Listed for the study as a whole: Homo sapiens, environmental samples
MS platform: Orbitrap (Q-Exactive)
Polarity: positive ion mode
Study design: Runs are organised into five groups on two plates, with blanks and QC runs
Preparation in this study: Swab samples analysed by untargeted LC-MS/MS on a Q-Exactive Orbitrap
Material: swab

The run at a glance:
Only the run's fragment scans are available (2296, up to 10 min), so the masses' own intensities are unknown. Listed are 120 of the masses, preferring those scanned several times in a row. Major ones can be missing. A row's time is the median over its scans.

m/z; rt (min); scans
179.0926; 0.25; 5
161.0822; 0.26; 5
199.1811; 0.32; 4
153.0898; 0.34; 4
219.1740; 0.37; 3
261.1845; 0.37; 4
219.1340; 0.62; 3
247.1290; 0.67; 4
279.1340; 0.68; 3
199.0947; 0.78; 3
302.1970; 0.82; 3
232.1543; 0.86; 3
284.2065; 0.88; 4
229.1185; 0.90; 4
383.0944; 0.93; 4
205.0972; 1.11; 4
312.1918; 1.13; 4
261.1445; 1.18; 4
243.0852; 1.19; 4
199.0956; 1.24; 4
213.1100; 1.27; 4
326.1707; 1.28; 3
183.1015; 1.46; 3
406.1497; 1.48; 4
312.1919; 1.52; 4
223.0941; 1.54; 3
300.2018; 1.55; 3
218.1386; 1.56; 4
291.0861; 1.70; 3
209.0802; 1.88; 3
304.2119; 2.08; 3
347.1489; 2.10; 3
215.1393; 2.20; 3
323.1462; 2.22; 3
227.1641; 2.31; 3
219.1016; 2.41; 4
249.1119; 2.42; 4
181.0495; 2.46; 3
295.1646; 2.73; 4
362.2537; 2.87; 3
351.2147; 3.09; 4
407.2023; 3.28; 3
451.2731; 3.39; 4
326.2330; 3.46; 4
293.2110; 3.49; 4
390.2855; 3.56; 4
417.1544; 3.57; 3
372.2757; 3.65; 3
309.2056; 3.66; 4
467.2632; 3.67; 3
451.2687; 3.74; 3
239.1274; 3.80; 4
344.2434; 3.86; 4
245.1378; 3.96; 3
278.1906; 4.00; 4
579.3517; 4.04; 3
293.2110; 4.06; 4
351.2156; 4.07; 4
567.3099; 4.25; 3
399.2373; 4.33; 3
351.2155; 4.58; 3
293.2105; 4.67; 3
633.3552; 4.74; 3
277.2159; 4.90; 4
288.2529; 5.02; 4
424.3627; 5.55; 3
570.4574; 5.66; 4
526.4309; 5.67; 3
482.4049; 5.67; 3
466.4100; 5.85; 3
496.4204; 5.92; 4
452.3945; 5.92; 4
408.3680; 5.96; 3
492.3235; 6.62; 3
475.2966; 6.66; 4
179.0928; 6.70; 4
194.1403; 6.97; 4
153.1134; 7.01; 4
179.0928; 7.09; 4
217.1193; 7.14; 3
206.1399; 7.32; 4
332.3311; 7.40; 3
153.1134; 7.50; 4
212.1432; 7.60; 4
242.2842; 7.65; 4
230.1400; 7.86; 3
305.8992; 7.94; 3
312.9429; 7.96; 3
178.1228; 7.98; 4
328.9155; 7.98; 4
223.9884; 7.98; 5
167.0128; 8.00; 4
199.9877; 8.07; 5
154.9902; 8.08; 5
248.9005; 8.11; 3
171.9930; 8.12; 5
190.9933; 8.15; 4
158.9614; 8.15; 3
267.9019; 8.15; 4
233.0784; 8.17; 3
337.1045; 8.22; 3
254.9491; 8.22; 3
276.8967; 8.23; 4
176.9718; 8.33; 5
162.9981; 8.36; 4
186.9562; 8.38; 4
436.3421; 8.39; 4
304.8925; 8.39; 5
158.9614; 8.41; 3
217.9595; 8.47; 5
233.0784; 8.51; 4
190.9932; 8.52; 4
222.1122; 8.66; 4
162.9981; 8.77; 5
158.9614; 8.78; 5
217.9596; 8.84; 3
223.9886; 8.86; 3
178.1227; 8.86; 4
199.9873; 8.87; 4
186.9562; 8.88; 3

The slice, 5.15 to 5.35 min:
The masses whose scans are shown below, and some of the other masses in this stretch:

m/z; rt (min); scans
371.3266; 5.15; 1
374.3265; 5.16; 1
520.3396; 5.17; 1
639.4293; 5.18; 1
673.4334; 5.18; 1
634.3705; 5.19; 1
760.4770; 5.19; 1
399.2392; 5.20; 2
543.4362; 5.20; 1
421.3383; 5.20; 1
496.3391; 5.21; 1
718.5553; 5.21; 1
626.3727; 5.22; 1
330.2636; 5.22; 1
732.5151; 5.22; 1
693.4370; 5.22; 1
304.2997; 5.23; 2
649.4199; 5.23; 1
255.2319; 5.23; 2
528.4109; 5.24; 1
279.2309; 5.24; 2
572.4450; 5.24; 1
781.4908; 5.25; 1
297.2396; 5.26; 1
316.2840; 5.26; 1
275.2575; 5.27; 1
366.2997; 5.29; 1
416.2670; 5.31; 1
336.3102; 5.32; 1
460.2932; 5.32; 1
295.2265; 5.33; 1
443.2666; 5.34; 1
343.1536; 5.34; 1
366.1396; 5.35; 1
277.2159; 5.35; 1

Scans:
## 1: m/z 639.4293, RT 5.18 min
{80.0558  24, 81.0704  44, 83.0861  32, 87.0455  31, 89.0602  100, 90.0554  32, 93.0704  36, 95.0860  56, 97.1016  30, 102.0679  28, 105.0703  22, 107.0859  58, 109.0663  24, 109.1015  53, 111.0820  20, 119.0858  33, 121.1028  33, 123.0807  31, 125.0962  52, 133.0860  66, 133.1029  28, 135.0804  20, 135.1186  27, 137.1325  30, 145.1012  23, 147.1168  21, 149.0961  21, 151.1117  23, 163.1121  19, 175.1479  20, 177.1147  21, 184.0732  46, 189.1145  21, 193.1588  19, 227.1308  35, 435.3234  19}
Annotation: By mass alone: 163.1121 C11H15O+, 149.0961 C10H13O+, 147.1168 C11H15+, 145.1012 C11H13+, 137.1325 C10H17+, 133.0860 C6H13O3+, 125.0962 C8H13O+, 123.0807 C8H11O+, 119.0858 C9H11+, 109.1015 C8H13+, 107.0859 C8H11+, 105.0703 C8H9+, 97.1016 C7H13+, 95.0860 C7H11+, 93.0704 C7H9+, 90.0554 C3H8NO2+, 89.0602 C4H9O2+, 83.0861 C6H11+, 81.0704 C6H9+. Commonly read as 133.0860 (polyethylene glycol unit), 89.0602 (polyethylene glycol unit), though other structures fit. No confident formula. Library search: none.

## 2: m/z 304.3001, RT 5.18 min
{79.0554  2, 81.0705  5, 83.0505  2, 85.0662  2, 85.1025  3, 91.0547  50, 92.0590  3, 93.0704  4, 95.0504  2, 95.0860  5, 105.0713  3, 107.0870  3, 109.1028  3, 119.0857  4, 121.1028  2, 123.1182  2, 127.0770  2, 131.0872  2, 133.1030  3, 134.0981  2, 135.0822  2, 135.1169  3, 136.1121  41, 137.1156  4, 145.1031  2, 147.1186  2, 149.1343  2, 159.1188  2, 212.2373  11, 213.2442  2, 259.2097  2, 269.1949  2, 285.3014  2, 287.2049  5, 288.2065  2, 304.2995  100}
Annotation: Ion C21H38N+, likely [M]+ of C21H38N; structure open. Confidence 0.72. Likely class: Benzene and substituted derivatives.
Peaks: 81.0705 C6H9+; 91.0547 C7H7+; 93.0704 C7H9+; 95.0860 C7H11+; 119.0857 C9H11+; 135.1169 C10H15+; 136.1121 C9H14N+; 212.2373 C14H30N+ (C7H8 lost); 304.2995 precursor

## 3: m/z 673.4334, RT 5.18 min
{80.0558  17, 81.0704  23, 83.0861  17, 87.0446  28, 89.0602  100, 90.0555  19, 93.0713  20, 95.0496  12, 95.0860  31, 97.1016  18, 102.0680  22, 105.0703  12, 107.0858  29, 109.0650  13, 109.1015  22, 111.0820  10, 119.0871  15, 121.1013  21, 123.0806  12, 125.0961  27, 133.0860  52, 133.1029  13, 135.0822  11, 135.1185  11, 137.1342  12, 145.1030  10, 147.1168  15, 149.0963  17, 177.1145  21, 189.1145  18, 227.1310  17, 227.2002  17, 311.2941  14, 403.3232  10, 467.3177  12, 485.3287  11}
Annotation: By mass alone: 149.0963 C10H13O+, 147.1168 C11H15+, 133.0860 C6H13O3+, 125.0961 C8H13O+, 123.0806 C8H11O+, 121.1013 C9H13+, 109.1015 C8H13+, 109.0650 C7H9O+, 107.0858 C8H11+, 105.0703 C8H9+, 97.1016 C7H13+, 95.0860 C7H11+, 95.0496 C6H7O+, 90.0555 C3H8NO2+, 89.0602 C4H9O2+, 87.0446 C4H7O2+, 83.0861 C6H11+, 81.0704 C6H9+. Commonly read as 133.0860 (polyethylene glycol unit), 89.0602 (polyethylene glycol unit), though other structures fit. No confident formula. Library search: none.

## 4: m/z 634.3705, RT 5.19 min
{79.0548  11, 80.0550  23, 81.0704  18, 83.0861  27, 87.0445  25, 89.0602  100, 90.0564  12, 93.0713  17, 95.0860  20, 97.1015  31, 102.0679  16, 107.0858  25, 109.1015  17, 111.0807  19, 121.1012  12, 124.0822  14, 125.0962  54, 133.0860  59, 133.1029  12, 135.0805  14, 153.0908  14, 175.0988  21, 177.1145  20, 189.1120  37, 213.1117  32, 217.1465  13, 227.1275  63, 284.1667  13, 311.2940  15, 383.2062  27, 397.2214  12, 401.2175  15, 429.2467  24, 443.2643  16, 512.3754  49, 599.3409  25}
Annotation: By mass alone: 135.0805 C9H11O+, 133.0860 C6H13O3+, 125.0962 C8H13O+, 121.1012 C9H13+, 111.0807 C7H11O+, 109.1015 C8H13+, 107.0858 C8H11+, 97.1015 C7H13+, 95.0860 C7H11+, 89.0602 C4H9O2+, 87.0445 C4H7O2+, 83.0861 C6H11+, 81.0704 C6H9+, 79.0548 C6H7+. Commonly read as 133.0860 (polyethylene glycol unit), 89.0602 (polyethylene glycol unit), though other structures fit. No confident formula. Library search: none.

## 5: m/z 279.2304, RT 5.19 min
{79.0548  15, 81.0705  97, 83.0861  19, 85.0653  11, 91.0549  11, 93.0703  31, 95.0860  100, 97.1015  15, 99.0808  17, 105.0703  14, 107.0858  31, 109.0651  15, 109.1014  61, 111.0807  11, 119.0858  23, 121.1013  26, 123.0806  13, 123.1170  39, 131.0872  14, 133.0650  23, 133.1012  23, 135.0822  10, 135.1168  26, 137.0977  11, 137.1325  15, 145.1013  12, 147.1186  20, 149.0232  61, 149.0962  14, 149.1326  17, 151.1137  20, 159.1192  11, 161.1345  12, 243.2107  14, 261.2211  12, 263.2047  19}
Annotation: Composition C18H31O2+; not identified further. Confidence 1.00. Likely class: Fatty Acyls.
Peaks: 79.0548 C6H7+; 81.0705 C6H9+; 83.0861 C6H11+; 85.0653 C5H9O+; 91.0549 C7H7+; 93.0703 C7H9+; 95.0860 C7H11+; 97.1015 C7H13+; 99.0808 C6H11O+; 105.0703 C8H9+; 107.0858 C8H11+; 109.0651 C7H9O+; 109.1014 C8H13+; 111.0807 C7H11O+; 119.0858 C9H11+; 121.1013 C9H13+; 123.0806 C8H11O+; 123.1170 C9H15+; 133.0650 C9H9O+; 133.1012 C10H13+; 135.1168 C10H15+; 137.1325 C10H17+; 145.1013 C11H13+; 149.0962 C10H13O+; 149.1326 C11H17+; 243.2107 C18H27+ (2 H2O lost); 261.2211 C18H29O+ (H2O lost)

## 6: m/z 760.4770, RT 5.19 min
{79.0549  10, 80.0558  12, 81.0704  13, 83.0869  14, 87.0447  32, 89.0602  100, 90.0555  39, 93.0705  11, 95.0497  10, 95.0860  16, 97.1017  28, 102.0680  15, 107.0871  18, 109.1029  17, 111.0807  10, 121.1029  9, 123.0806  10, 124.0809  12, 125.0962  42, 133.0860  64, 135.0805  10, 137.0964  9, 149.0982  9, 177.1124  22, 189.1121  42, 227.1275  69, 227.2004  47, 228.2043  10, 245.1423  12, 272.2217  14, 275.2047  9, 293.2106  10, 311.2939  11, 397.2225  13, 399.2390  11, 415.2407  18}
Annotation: By mass alone: 137.0964 C9H13O+, 135.0805 C9H11O+, 133.0860 C6H13O3+, 125.0962 C8H13O+, 123.0806 C8H11O+, 111.0807 C7H11O+, 97.1017 C7H13+, 95.0860 C7H11+, 95.0497 C6H7O+, 93.0705 C7H9+, 90.0555 C3H8NO2+, 89.0602 C4H9O2+, 87.0447 C4H7O2+, 81.0704 C6H9+, 79.0549 C6H7+. Commonly read as 133.0860 (polyethylene glycol unit), 89.0602 (polyethylene glycol unit), though other structures fit. No confident formula. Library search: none.

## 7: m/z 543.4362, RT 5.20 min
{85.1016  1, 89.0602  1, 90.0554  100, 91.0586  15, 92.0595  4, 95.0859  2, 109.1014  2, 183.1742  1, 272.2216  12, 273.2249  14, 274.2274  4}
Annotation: Composition C30H59N2O6+; not identified further. Confidence 0.99. Likely class: Carboxylic acids and derivatives.
Peaks: 90.0554 C3H8NO2+; 272.2216 C15H30NO3+

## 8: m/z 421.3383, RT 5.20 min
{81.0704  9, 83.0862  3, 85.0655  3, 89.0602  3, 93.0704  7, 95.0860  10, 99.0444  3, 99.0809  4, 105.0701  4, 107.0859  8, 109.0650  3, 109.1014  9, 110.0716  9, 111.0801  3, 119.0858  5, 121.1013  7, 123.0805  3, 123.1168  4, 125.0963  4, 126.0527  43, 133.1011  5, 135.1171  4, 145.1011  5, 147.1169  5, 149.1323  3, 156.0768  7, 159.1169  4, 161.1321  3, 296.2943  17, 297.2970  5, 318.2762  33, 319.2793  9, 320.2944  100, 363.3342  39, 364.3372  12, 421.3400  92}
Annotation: Tentatively pendecamaine, CCCCCCCCCCCCCCCC(=O)NCCC[N+](C)(C)CC(=O)[O-] or a related isomer (C23H46N2O3, [M+Na]+). Confidence 0.66. Likely class: Carboxylic acids and derivatives. This ion alone may not settle the call.
Peaks: 81.0704 C6H9+; 93.0704 C7H9+; 95.0860 C7H11+; 105.0701 C8H9+; 107.0859 C8H11+; 109.1014 C8H13+; 119.0858 C9H11+; 121.1013 C9H13+; 126.0527 C4H9NNaO2+; 133.1011 C10H13+; 135.1171 C10H15+; 145.1011 C11H13+; 147.1169 C11H15+; 159.1169 C12H15+; 296.2943 C19H38NO+; 318.2762 C19H37NNaO+; 320.2944 C21H38NO+; 363.3342 C21H44N2NaO+ (C2H2O2 lost); 421.3400 precursor

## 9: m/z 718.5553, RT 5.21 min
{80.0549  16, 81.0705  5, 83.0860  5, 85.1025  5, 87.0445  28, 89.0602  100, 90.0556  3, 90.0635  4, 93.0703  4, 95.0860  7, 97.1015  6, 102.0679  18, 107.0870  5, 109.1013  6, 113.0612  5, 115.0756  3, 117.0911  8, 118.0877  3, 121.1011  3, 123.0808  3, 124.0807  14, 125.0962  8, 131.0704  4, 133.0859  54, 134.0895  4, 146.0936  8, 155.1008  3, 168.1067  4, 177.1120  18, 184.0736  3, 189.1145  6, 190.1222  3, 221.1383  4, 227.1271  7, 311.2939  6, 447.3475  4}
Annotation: By mass alone: 133.0859 C6H13O3+, 125.0962 C8H13O+, 117.0911 C6H13O2+, 109.1013 C8H13+, 97.1015 C7H13+, 95.0860 C7H11+, 89.0602 C4H9O2+, 87.0445 C4H7O2+, 81.0705 C6H9+. Commonly read as 133.0859 (polyethylene glycol unit), 89.0602 (polyethylene glycol unit), though other structures fit. No confident formula. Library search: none.

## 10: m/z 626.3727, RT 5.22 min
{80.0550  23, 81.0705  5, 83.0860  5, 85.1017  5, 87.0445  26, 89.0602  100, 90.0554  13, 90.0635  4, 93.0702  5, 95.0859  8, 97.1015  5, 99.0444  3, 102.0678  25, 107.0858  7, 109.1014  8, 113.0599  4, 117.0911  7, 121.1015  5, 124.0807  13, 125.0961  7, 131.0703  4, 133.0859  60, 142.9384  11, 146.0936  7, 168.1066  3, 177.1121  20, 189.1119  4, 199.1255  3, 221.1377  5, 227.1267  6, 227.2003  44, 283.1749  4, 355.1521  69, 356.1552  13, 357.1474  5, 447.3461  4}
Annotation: By mass alone: 133.0859 C6H13O3+, 125.0961 C8H13O+, 117.0911 C6H13O2+, 109.1014 C8H13+, 107.0858 C8H11+, 97.1015 C7H13+, 95.0859 C7H11+, 90.0554 C3H8NO2+, 89.0602 C4H9O2+, 87.0445 C4H7O2+. Commonly read as 133.0859 (polyethylene glycol unit), 89.0602 (polyethylene glycol unit), though other structures fit. No confident formula. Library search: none.

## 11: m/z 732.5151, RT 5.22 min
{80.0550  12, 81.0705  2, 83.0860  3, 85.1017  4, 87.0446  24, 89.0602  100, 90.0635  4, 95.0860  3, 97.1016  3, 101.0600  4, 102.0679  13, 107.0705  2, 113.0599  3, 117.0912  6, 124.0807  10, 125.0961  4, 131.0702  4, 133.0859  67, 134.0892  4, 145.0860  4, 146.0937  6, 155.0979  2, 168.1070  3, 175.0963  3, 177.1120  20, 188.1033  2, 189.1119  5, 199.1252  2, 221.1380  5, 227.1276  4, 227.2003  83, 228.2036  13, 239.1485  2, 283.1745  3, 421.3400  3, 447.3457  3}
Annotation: Ion C35H74NO14+, likely [M+NH4]+ of C35H70O14; structure open. Confidence 0.93.
Ranked candidates for C35H70O14 [M+NH4]+: 0.06 CCCCCCCCCCCC(=O)OCCOCCOCCOCCOCCOCCOCCOCCOCCOCCOCC(O)CO (in silico); 0.05 CCCCCCCCCCCC(=O)OCCOCCOCCOCCOCCOCCOCC(O)COCCOCCOCCOCCO (in silico); 0.04 CCCCCCCCCCCC(=O)OCCOCC(O)COCCOCCOCCOCCOCCOCCOCCOCCOCCO (in silico); 0.85 something else
Peaks: 87.0446 C4H7O2+; 89.0602 C4H9O2+; 117.0912 C6H13O2+; 131.0702 C6H11O3+; 133.0859 C6H13O3+; 145.0860 C7H13O3+; 177.1120 C8H17O4+; 189.1119 C9H17O4+; 221.1380 C10H21O5+; 227.1276 C12H19O4+; 227.2003 C14H27O2+

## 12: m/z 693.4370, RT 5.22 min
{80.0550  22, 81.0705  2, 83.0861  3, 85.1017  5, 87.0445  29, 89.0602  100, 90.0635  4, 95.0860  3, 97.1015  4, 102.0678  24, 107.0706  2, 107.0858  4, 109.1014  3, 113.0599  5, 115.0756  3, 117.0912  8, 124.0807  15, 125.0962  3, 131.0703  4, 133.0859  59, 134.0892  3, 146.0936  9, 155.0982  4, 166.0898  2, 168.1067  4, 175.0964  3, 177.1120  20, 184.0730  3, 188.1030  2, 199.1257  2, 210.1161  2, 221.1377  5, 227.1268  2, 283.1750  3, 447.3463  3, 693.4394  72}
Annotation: By mass alone: 133.0859 C6H13O3+, 117.0912 C6H13O2+, 89.0602 C4H9O2+, 87.0445 C4H7O2+, 85.1017 C6H13+. Commonly read as 133.0859 (polyethylene glycol unit), 89.0602 (polyethylene glycol unit), though other structures fit. No confident formula. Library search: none.

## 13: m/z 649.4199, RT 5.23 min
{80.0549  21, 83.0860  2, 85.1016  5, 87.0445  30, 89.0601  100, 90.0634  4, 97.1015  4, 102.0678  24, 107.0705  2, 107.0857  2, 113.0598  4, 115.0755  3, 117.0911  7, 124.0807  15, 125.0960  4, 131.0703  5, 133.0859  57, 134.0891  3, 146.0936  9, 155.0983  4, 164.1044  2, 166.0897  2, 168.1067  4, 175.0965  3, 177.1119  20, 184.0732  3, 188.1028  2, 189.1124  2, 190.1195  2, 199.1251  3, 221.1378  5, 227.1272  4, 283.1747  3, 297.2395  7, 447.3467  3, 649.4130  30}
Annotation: By mass alone: 131.0703 C6H11O3+, 117.0911 C6H13O2+, 89.0601 C4H9O2+, 87.0445 C4H7O2+, 85.1016 C6H13+. Commonly read as 89.0601 (polyethylene glycol unit), though other structures fit. No confident formula. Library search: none.

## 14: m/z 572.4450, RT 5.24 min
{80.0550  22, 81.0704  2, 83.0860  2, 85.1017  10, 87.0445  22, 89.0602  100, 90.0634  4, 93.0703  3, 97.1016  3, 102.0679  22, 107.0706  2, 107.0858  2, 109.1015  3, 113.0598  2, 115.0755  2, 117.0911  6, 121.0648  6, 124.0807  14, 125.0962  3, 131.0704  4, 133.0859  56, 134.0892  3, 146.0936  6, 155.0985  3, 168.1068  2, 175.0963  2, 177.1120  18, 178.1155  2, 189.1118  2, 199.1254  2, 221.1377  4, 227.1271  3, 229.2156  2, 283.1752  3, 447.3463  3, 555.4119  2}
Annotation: By mass alone: 133.0859 C6H13O3+, 121.0648 C8H9O+, 117.0911 C6H13O2+, 89.0602 C4H9O2+, 87.0445 C4H7O2+, 85.1017 C6H13+. Commonly read as 133.0859 (polyethylene glycol unit), 89.0602 (polyethylene glycol unit), though other structures fit. No confident formula. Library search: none.

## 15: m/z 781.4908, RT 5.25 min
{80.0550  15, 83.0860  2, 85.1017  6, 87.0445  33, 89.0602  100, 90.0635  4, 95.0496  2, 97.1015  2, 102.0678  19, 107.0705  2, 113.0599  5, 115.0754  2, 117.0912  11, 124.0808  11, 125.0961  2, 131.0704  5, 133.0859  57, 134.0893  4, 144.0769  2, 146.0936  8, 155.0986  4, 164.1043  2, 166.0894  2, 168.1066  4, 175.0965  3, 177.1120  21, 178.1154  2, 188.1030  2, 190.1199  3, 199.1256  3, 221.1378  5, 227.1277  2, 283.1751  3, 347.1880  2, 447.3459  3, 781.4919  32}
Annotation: By mass alone: 133.0859 C6H13O3+, 117.0912 C6H13O2+, 113.0599 C6H9O2+, 89.0602 C4H9O2+, 87.0445 C4H7O2+, 85.1017 C6H13+. Commonly read as 133.0859 (polyethylene glycol unit), 89.0602 (polyethylene glycol unit), though other structures fit. No confident formula. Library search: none.

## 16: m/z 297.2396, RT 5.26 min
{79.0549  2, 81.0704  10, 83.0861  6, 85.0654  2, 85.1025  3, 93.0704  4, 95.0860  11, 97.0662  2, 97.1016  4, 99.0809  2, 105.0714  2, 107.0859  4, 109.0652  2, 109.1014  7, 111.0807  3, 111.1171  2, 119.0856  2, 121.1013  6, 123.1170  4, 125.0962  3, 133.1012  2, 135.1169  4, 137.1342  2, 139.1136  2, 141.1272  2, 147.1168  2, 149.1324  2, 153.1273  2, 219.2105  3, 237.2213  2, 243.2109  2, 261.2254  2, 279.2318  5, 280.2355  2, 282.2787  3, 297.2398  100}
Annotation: Ion C16H34NaO3+, likely [M+Na]+ of C16H34O3; structure open. This ion alone may not settle the call. Confidence 0.73.
Peaks: 79.0549 C6H7+; 81.0704 C6H9+; 83.0861 C6H11+; 85.0654 C5H9O+; 93.0704 C7H9+; 95.0860 C7H11+; 97.1016 C7H13+; 99.0809 C6H11O+; 107.0859 C8H11+; 109.1014 C8H13+; 111.0807 C7H11O+; 111.1171 C8H15+; 121.1013 C9H13+; 123.1170 C9H15+; 125.0962 C8H13O+; 135.1169 C10H15+; 141.1272 C9H17O+; 149.1324 C11H17+; 153.1273 C10H17O+; 219.2105 C16H27+; 237.2213 C16H29O+; 297.2398 precursor

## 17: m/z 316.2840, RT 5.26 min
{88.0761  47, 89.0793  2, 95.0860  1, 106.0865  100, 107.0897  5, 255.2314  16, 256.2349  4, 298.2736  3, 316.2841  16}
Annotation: Tentatively N,N-bis(2-hydroxyethyl)tetradecanamide, CCCCCCCCCCCCCC(=O)N(CCO)CCO or a related isomer (C18H37NO3, [M+H]+). Confidence 0.64. Likely class: Fatty Acyls.
Peaks: 88.0761 C4H10NO+; 106.0865 C4H12NO2+; 255.2314 C16H31O2+ (C2H7NO lost); 316.2841 precursor

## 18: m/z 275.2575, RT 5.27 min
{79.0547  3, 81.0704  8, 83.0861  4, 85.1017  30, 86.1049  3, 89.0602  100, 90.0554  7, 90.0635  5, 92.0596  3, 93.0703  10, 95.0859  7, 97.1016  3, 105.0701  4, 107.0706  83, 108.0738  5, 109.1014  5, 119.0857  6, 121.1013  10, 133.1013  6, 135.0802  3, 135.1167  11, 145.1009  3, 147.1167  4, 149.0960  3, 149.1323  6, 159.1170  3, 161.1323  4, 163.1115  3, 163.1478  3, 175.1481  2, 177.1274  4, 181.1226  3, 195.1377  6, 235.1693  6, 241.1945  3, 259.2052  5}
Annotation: Comes out with scan 16, and together they fit one molecule, C16H34O3, as [M+Na]+ there and [M+H]+ here. [M+H]+ of C16H34O3; probably 2-(2-dodecoxyethoxy)ethanol, CCCCCCCCCCCCOCCOCCO or a near isomer. Confidence 0.71. Likely class: Organooxygen compounds.
Peaks: 81.0704 C6H9+; 85.1017 C6H13+; 93.0703 C7H9+; 95.0859 C7H11+; 107.0706 C4H11O3+; 109.1014 C8H13+; 121.1013 C9H13+; 135.1167 C10H15+; 149.1323 C11H17+

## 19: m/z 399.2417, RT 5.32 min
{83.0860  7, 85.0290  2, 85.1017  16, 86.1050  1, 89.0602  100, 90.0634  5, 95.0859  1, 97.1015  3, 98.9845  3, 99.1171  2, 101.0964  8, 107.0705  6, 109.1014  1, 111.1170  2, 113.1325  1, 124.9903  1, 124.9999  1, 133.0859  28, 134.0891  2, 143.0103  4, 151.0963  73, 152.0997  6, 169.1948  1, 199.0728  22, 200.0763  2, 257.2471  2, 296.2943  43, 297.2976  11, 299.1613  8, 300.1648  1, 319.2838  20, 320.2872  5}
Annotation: Tentatively 2-[2-(2-dodecoxyethoxy)ethoxy]ethyl hydrogen sulfate, CCCCCCCCCCCCOCCOCCOCCOS(=O)(=O)O or a related isomer (C18H38O7S, [M+H]+). Confidence 0.63. Likely class: Organic sulfuric acids and derivatives.
Peaks: 83.0860 C6H11+; 85.1017 C6H13+; 89.0602 C4H9O2+; 101.0964 C6H13O+; 107.0705 C4H11O3+; 133.0859 C6H13O3+; 151.0963 C6H15O4+; 319.2838 C18H39O4+ (SO3 lost)

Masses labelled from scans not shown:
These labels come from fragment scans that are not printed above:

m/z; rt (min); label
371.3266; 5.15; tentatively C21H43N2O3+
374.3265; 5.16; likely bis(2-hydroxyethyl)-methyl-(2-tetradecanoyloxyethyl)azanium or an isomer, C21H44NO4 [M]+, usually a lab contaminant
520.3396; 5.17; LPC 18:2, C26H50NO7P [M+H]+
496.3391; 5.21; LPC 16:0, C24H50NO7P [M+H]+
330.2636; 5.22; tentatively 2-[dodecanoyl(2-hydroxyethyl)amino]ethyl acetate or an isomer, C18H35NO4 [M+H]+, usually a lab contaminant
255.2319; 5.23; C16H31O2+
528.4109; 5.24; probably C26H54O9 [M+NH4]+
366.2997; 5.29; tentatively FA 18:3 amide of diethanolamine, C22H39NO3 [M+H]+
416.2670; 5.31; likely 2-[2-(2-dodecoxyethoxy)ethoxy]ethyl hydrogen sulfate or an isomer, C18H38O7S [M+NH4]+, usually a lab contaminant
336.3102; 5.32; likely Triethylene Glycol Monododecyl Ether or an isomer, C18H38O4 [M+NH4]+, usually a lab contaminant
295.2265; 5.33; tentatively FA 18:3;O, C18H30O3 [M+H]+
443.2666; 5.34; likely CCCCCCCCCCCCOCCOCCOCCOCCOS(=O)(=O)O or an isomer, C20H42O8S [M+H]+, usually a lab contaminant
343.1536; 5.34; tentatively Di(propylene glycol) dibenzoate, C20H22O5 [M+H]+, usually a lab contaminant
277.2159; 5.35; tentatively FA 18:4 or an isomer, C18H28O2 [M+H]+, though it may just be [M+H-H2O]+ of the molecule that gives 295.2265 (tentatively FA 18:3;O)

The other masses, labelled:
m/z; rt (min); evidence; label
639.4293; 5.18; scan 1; not assigned
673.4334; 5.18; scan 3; not assigned
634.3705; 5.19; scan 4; not assigned
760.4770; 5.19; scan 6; not assigned
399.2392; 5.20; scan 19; tentatively 2-[2-(2-dodecoxyethoxy)ethoxy]ethyl hydrogen sulfate or an isomer, C18H38O7S [M+H]+, usually a lab contaminant
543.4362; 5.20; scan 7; C30H59N2O6+
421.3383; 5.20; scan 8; tentatively pendecamaine or an isomer, C23H46N2O3 [M+Na]+, usually a lab contaminant
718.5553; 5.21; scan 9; not assigned
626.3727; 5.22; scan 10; not assigned
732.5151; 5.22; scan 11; probably C35H70O14 [M+NH4]+
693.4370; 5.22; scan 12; not assigned
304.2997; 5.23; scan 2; probably C21H38N [M]+
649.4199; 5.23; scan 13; not assigned
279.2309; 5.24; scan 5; C18H31O2+
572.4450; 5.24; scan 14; not assigned
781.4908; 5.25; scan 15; not assigned
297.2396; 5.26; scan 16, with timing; probably [M+Na]+ of the molecule that gives 275.2575 (likely 2-(2-dodecoxyethoxy)ethanol or an isomer), usually a lab contaminant
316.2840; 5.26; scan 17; tentatively N,N-bis(2-hydroxyethyl)tetradecanamide or an isomer, C18H37NO3 [M+H]+, usually a lab contaminant
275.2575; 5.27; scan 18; likely 2-(2-dodecoxyethoxy)ethanol or an isomer, C16H34O3 [M+H]+, usually a lab contaminant
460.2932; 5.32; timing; probably [M+NH4]+ of the molecule that gives 443.2666 (likely CCCCCCCCCCCCOCCOCCOCCOCCOS(=O)(=O)O or an isomer), usually a lab contaminant
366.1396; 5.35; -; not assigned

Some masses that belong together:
- At 5.27 min, 2 masses probably come from one molecule, likely 2-(2-dodecoxyethoxy)ethanol or an isomer (C16H34O3), usually a lab contaminant: 275.2575 [M+H]+ and 297.2396 [M+Na]+.
- At 5.34 min, 2 masses probably come from one molecule, likely CCCCCCCCCCCCOCCOCCOCCOCCOS(=O)(=O)O or an isomer (C20H42O8S), usually a lab contaminant: 443.2666 [M+H]+ and 460.2932 [M+NH4]+.